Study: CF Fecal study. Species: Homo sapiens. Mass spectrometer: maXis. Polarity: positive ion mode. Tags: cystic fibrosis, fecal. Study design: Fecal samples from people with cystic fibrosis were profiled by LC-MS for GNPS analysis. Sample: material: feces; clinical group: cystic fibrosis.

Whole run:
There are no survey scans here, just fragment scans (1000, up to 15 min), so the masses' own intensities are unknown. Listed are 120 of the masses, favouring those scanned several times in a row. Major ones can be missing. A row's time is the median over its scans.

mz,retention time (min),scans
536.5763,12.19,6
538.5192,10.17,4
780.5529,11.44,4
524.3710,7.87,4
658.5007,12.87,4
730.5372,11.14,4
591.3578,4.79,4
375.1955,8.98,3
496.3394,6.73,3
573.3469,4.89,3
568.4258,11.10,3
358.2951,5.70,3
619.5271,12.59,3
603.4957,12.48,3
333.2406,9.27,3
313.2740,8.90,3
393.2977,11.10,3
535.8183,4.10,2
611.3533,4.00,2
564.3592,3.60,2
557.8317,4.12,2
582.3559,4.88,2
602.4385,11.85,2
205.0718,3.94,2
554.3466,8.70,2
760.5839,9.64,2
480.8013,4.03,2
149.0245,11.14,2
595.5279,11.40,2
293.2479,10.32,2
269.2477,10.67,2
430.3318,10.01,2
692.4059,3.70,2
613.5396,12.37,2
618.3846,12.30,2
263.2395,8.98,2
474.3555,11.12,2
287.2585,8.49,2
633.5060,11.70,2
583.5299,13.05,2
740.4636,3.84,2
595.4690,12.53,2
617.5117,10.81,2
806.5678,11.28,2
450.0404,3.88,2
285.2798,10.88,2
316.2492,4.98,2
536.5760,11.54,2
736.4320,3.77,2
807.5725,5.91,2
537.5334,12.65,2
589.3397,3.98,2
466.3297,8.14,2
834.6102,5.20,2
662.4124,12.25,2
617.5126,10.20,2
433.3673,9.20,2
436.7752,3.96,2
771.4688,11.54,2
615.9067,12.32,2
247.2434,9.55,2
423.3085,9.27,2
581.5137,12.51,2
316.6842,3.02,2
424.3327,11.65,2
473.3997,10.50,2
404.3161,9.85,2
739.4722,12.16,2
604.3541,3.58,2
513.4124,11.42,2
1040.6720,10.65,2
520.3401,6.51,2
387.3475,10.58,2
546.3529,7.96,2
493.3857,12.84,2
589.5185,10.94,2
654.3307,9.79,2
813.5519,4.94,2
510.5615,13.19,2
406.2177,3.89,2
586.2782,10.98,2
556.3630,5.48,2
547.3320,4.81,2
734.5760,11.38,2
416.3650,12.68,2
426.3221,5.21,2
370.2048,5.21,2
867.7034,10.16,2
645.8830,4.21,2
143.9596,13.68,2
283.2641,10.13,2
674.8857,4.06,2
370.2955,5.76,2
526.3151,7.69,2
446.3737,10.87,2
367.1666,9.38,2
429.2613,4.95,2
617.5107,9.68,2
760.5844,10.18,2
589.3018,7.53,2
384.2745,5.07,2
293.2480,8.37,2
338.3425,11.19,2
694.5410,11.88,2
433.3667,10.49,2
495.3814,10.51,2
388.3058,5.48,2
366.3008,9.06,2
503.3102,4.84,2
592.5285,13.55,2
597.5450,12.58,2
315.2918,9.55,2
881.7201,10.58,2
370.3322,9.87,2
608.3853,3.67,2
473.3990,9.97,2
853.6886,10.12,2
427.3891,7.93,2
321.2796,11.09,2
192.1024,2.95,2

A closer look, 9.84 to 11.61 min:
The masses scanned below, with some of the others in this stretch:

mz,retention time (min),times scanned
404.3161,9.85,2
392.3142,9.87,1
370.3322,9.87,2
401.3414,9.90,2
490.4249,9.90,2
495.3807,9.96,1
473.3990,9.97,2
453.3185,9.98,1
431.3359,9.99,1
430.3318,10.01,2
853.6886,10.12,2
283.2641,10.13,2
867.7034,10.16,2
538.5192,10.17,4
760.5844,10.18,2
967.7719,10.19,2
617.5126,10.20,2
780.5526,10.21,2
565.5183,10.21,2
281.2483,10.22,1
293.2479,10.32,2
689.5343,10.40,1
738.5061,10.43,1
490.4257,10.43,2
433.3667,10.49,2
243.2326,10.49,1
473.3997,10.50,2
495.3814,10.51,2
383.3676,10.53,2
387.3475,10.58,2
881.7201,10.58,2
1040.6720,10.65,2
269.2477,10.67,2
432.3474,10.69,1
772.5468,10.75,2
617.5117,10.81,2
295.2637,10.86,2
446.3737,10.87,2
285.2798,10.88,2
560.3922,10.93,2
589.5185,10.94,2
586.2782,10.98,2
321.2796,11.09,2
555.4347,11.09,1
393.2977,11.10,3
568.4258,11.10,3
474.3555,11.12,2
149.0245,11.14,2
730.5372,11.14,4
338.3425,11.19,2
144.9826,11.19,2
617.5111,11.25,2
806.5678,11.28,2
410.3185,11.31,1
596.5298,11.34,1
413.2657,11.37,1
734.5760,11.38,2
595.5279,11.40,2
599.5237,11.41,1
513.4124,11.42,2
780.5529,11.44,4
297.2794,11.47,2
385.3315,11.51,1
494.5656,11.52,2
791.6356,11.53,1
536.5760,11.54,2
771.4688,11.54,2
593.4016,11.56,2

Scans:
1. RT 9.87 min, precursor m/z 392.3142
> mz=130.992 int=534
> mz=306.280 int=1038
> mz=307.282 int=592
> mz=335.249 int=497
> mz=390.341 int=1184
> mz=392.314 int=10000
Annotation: The ion is C22H43NNaO3+. This ion alone may not settle the call.

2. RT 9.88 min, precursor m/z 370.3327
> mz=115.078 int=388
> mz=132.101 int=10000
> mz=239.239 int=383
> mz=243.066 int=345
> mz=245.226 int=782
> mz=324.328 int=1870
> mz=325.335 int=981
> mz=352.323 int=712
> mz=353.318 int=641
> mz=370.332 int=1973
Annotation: Assigned product ions: 352.323 C22H42NO2+, 324.328 C21H42NO+, 132.101 C6H14NO2+. Level 3: C22H43NO3 | [M+H]+ | Leu-C16:0 or isomer | CCCCCCCCCCCCCCCC(=O)NC(CC(C)C)C(=O)O Chain, branch and double-bond positions are not determined.

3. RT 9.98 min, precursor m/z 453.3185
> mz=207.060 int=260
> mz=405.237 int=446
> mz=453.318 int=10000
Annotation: Ion formula probably C27H43NNaO3+. What was isolated is the M+1 isotope of that ion.

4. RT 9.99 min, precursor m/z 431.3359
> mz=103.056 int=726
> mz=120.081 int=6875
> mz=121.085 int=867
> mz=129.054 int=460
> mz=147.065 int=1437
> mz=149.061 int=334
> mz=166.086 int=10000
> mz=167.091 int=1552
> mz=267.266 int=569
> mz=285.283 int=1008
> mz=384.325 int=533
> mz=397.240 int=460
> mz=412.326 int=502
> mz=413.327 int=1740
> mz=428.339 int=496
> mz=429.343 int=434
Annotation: Precursor loses H2O to 413.327. Tentatively the lipid FA 18:1 amide of phenylalanine (C27H43NO3, [M+H]+). What was isolated is the M+1 isotope of that ion.

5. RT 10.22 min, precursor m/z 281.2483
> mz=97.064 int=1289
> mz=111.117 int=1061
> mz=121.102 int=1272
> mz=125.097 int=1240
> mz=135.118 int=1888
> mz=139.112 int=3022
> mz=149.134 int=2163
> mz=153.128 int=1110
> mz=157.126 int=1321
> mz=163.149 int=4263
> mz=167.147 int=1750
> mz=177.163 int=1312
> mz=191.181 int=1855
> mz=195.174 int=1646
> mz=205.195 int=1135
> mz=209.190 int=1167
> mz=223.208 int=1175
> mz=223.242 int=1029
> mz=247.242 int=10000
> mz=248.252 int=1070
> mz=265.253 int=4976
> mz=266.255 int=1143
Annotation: The ion is C18H33O2+.

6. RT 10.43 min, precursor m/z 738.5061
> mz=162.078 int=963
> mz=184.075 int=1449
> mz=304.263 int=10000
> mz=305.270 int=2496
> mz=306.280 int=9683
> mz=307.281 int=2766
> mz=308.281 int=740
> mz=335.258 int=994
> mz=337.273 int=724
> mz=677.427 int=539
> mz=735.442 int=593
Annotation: Fragments: 306.280 C20H36NO+, 304.263 C20H34NO+. Tentatively LNAPE 36:5|LNAPE 18:2/N-18:3, CCC=CCC=CCC=CCCCCCCCC(=O)NCCOP(=O)(O)OCC(O)COC(=O)CCCCCCCC=CCC=CCCCCC or a related isomer (C41H72NO8P, [M+H]+).

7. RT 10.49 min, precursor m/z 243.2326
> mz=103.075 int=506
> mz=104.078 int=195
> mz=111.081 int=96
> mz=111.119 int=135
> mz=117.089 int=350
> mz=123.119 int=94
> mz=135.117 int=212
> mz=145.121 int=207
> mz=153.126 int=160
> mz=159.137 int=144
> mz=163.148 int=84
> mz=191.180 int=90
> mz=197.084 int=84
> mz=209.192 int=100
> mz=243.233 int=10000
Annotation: Fragments: 145.121 C8H17O2+, 103.075 C5H11O2+. C15H31O2+; most likely C15H30O2 as [M+H]+. No structure assigned.

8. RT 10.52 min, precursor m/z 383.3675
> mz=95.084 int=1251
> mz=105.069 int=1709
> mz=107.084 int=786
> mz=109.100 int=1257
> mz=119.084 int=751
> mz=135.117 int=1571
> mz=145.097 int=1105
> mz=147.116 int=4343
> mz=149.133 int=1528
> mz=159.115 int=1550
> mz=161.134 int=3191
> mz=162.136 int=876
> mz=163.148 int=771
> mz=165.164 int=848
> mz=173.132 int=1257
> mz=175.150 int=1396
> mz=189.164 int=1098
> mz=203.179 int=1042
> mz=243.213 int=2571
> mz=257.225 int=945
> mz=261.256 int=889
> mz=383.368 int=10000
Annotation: Fragment formulas: 161.134 C12H17+, 147.116 C11H15+, 105.069 C8H9+. Ion formula probably C28H47+. Likely class: Steroids and steroid derivatives.

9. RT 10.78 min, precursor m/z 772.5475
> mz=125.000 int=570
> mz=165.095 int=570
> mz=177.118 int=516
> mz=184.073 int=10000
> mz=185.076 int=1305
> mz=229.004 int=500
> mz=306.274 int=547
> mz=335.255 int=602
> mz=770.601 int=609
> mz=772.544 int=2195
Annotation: Probably PC 34:3;O, C42H78NO9P, as [M+H]+.

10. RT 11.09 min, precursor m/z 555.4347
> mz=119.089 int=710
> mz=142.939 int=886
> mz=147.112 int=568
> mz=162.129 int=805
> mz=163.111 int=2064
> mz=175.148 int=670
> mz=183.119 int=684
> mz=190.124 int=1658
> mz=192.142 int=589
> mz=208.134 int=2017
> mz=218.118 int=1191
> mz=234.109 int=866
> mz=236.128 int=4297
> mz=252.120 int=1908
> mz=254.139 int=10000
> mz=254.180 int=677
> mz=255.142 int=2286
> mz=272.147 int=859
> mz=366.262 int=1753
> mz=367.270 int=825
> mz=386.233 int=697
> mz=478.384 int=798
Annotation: Fragments with one fitting formula: 162.129 C11H16N+, 147.112 C6H15N2O2+.

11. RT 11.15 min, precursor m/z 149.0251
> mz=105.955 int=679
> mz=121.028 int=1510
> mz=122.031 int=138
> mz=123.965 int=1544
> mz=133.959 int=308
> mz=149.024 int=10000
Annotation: Likely inorganic or metal-containing ion.

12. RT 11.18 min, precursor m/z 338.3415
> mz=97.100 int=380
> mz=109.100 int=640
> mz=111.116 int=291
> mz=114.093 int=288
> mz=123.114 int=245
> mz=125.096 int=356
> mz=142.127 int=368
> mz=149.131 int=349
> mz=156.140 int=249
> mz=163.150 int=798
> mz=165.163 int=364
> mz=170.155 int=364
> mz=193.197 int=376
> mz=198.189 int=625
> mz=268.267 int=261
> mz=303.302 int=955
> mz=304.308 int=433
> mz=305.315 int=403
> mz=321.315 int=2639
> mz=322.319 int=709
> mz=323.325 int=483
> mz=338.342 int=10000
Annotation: Precursor loses NH3 to 321.315. The ion is C22H44NO+. This scan alone may not settle the call.

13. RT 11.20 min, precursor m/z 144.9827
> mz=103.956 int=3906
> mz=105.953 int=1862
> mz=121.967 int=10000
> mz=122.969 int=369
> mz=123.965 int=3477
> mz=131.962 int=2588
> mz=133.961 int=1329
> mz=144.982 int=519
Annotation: Likely inorganic or metal-containing ion.

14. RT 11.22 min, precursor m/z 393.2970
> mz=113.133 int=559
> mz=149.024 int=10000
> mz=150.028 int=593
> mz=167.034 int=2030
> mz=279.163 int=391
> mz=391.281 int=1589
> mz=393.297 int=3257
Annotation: C22H42NaO4+; most likely C22H42O4 as [M+Na]+. No structure assigned.

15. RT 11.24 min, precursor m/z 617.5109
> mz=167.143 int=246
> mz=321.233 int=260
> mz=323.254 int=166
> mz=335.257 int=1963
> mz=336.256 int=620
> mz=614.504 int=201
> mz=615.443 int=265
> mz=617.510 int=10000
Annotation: Ranked ion formulas (unconfirmed): C34H69N2O7+, score 0.37.

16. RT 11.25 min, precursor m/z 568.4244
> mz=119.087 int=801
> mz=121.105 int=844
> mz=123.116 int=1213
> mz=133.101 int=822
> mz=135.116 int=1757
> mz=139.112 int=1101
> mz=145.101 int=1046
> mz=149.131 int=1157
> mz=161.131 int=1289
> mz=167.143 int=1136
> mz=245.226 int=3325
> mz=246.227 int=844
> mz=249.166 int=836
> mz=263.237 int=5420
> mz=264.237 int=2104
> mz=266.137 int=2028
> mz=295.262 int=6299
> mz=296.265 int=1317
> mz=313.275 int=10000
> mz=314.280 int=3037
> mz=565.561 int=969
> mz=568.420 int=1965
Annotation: Fragments with one fitting formula: 133.101 C10H13+.

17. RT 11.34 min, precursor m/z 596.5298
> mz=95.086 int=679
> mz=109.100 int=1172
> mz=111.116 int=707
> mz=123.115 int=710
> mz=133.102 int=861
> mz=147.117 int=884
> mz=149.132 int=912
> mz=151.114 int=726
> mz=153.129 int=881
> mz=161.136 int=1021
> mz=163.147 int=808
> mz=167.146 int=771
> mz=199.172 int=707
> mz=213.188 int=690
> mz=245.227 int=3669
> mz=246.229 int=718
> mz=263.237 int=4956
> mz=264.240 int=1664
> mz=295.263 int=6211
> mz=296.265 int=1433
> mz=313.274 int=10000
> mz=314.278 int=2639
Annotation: Fragments with one fitting formula: 147.117 C11H15+, 133.102 C10H13+, 95.086 C7H11+.

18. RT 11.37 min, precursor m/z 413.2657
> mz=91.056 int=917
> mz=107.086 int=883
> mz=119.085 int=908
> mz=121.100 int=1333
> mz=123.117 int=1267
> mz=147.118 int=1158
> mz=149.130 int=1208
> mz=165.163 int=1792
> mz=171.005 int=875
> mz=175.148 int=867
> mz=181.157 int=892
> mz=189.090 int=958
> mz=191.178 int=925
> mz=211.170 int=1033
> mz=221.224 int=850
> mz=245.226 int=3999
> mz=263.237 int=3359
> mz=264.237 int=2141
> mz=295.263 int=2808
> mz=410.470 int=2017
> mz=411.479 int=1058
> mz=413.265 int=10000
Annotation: Ion formula probably C24H38NaO4+. This scan alone may not settle the call.
Candidates for C24H38O4 [M+Na]+, with the chance of each:
  Diisooctyl phthalate, CC(C)CCCCCOC(=O)c1ccccc1C(=O)OCCCCCC(C)C, p=0.23
  Dioctyl Phthalate, CCCCCCCCOC(=O)c1ccccc1C(=O)OCCCCCCCC, p=0.03
  none of these, p=0.74

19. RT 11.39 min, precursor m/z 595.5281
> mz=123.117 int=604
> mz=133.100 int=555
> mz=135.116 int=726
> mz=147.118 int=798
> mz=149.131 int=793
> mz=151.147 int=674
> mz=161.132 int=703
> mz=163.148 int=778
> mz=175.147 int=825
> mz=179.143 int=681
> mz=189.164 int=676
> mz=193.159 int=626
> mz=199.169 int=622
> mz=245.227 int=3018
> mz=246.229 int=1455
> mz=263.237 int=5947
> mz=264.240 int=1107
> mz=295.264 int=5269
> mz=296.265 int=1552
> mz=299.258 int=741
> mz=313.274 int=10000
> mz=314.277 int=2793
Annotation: Fragment formulas: 313.274 C19H37O3+, 295.264 C19H35O2+, 263.237 C18H31O+. C37H71O5+; most likely C37H70O5 as [M+H]+. No structure assigned.

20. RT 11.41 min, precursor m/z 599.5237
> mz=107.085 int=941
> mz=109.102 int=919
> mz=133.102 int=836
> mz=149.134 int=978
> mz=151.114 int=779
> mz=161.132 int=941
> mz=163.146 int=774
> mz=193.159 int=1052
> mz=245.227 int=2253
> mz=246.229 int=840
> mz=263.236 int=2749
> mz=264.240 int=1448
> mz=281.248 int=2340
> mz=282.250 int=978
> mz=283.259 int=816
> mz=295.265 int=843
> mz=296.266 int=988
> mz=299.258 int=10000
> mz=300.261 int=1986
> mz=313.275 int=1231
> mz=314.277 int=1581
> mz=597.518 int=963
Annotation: Fragments with one fitting formula: 161.132 C12H17+, 133.102 C10H13+, 109.102 C8H13+, 107.085 C8H11+.

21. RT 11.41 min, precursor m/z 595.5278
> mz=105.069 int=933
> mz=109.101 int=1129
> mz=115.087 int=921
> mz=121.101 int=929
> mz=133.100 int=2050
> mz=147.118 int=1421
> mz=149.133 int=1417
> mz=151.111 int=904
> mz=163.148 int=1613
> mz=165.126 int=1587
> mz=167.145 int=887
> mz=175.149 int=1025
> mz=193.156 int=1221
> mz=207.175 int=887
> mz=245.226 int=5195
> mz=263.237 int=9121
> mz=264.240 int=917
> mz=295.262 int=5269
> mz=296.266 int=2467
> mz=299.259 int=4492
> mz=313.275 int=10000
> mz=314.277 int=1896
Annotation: Assigned ions: 313.275 C19H37O3+, 295.262 C19H35O2+, 263.237 C18H31O+, 245.226 C18H29+. C37H71O5+; most likely C37H70O5 as [M+H]+. No structure assigned. Likely class: Fatty Acyls.

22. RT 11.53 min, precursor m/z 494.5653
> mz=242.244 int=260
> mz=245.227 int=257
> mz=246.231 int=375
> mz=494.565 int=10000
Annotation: Ion formula probably C34H72N+. This scan alone may not settle the call.

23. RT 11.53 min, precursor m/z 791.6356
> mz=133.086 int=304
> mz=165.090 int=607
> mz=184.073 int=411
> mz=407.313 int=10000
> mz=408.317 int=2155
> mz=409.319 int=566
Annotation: Ion formula probably C46H88NaO8+.

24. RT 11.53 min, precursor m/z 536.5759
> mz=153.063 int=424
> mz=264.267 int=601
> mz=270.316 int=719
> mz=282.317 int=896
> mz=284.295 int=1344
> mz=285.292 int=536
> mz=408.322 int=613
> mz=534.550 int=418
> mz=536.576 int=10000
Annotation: Peaks explained: 284.295 C18H38NO+, 282.317 C19H40N+. C36H74NO+; most likely C36H73NO as [M+H]+. No structure assigned.
Candidates for C36H73NO [M+H]+, with the chance of each:
  N-octadecyloctadecanamide, CCCCCCCCCCCCCCCCCCNC(=O)CCCCCCCCCCCCCCCCC, p=0.42
  16-methyl-N-(16-methylheptadecyl)heptadecanamide, CC(C)CCCCCCCCCCCCCCCNC(=O)CCCCCCCCCCCCCCC(C)C, p=0.17
  none of these, p=0.41

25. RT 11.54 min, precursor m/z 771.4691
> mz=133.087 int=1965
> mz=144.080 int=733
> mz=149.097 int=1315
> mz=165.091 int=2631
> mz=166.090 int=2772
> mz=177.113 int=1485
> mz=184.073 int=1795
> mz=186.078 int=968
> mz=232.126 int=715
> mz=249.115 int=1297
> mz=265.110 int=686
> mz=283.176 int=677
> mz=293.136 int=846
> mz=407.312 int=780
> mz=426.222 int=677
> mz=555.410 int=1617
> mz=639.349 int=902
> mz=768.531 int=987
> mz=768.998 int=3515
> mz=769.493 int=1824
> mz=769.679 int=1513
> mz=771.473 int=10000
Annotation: Fragments with one fitting formula: 149.097 C10H13O+, 133.087 C6H13O3+. Often a marker: 133.087 (polyethylene glycol unit); isomers are possible.

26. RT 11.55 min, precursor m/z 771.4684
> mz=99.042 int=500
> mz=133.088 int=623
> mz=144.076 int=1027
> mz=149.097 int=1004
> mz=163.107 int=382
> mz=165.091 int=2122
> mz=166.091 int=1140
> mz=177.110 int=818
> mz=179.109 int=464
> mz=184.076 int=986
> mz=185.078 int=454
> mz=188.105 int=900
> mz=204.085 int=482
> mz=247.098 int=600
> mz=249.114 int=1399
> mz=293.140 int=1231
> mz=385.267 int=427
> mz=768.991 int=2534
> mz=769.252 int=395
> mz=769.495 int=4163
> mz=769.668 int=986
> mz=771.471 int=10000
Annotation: Fragments with one fitting formula: 163.107 C6H15N2O3+, 149.097 C10H13O+, 144.076 C5H10N3O2+.

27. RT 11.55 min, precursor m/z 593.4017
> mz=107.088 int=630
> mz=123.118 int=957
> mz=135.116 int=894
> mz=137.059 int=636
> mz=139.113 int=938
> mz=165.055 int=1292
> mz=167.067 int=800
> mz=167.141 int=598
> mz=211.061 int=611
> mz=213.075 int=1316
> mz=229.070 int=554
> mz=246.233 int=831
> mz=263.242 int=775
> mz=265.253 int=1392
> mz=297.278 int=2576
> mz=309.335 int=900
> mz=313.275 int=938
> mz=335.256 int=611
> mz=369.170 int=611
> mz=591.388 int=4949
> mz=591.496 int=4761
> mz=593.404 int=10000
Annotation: Fragments with one fitting formula: 139.113 C9H15O+, 123.118 C9H15+.

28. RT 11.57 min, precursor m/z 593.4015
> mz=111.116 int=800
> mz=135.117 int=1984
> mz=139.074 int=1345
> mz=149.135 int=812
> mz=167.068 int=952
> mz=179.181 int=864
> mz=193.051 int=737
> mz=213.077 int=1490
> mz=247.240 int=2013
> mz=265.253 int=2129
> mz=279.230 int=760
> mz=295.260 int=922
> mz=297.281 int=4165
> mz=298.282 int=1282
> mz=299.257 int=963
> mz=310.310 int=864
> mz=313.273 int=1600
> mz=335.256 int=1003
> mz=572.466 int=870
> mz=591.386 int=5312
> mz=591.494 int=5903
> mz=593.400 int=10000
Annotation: Fragments with one fitting formula: 135.117 C10H15+.

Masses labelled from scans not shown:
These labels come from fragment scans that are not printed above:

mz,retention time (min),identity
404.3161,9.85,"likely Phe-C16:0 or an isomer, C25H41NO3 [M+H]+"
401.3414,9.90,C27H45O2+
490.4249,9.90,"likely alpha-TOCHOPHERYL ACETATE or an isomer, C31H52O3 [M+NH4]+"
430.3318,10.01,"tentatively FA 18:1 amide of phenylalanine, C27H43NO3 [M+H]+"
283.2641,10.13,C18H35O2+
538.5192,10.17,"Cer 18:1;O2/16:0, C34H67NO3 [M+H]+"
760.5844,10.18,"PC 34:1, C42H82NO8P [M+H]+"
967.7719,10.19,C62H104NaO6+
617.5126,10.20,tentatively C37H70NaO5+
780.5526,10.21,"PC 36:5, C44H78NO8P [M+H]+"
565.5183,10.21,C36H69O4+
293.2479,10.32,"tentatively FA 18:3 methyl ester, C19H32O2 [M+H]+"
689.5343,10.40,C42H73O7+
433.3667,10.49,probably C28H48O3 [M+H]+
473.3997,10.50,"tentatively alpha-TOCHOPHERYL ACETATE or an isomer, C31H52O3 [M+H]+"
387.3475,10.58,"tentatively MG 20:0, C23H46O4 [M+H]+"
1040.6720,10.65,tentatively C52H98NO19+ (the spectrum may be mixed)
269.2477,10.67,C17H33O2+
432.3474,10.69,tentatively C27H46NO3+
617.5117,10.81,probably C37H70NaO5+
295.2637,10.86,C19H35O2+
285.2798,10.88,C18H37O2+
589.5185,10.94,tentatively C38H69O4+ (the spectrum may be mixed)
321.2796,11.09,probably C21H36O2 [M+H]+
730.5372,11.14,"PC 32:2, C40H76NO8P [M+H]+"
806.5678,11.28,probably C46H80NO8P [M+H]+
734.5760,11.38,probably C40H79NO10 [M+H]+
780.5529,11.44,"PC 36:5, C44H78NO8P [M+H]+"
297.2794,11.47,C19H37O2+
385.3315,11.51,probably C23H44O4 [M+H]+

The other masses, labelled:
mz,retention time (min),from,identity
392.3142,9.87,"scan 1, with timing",probably [M+Na]+ of the molecule that gives 370.3322 (tentatively Leu-C16:0 or an isomer)
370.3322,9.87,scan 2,"tentatively Leu-C16:0 or an isomer, C22H43NO3 [M+H]+"
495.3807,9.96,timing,probably [M+Na]+ of the molecule that gives 490.4249 (likely alpha-TOCHOPHERYL ACETATE or an isomer)
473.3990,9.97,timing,probably [M+H]+ of the molecule that gives 490.4249 (likely alpha-TOCHOPHERYL ACETATE or an isomer)
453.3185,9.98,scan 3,perhaps an isotope peak of C27H43NNaO3+
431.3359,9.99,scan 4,perhaps an isotope peak of C27H44NO3+
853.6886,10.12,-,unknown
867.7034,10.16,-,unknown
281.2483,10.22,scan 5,probably C18H33O2+
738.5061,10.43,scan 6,"tentatively LNAPE 36:5|LNAPE 18:2/N-18:3 or an isomer, C41H72NO8P [M+H]+"
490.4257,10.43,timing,probably [M+NH4]+ of the molecule that gives 473.3997 (tentatively alpha-TOCHOPHERYL ACETATE or an isomer)
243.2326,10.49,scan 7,probably C15H30O2 [M+H]+
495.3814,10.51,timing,probably [M+Na]+ of the molecule that gives 473.3997 (tentatively alpha-TOCHOPHERYL ACETATE or an isomer)
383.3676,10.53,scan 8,tentatively C28H47+
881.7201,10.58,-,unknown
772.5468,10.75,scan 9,"likely PC 34:3;O, C42H78NO9P [M+H]+"
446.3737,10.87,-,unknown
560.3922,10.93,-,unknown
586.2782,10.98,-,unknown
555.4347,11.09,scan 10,unknown
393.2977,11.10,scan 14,probably C22H42O4 [M+Na]+
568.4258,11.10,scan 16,unknown
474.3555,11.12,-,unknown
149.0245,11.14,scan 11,probably an inorganic or metal-containing ion
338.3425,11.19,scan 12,probably C22H44NO+
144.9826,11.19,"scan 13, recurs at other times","probably an inorganic or metal-containing ion (perhaps background, or a peak's tail)"
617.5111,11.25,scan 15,unknown
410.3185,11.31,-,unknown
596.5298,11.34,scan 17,unknown
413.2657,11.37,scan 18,tentatively C24H38NaO4+
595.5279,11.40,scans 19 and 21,probably C37H70O5 [M+H]+
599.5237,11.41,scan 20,unknown
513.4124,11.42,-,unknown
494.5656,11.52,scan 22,tentatively C34H72N+
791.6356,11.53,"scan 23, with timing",probably [2M+Na]+ of the molecule that gives 385.3315 (C23H44O4)
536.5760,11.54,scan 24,probably C36H73NO [M+H]+
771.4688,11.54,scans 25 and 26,unknown
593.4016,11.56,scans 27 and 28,unknown

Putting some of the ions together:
- At 9.87 min, 2 masses probably come from one molecule, tentatively Leu-C16:0 or an isomer (C22H43NO3): 370.3322 [M+H]+ and 392.3142 [M+Na]+.
- At 9.90 min, 3 masses probably come from one molecule, likely alpha-TOCHOPHERYL ACETATE or an isomer (C31H52O3): 490.4249 [M+NH4]+, 473.3990 [M+H]+ and 495.3807 [M+Na]+.
- At 10.50 min, 3 masses probably come from one molecule, tentatively alpha-TOCHOPHERYL ACETATE or an isomer (C31H52O3): 473.3997 [M+H]+, 495.3814 [M+Na]+ and 490.4257 [M+NH4]+.
- At 11.51 min, 2 masses probably come from one molecule, C23H44O4: 385.3315 [M+H]+ and 791.6356 [2M+Na]+.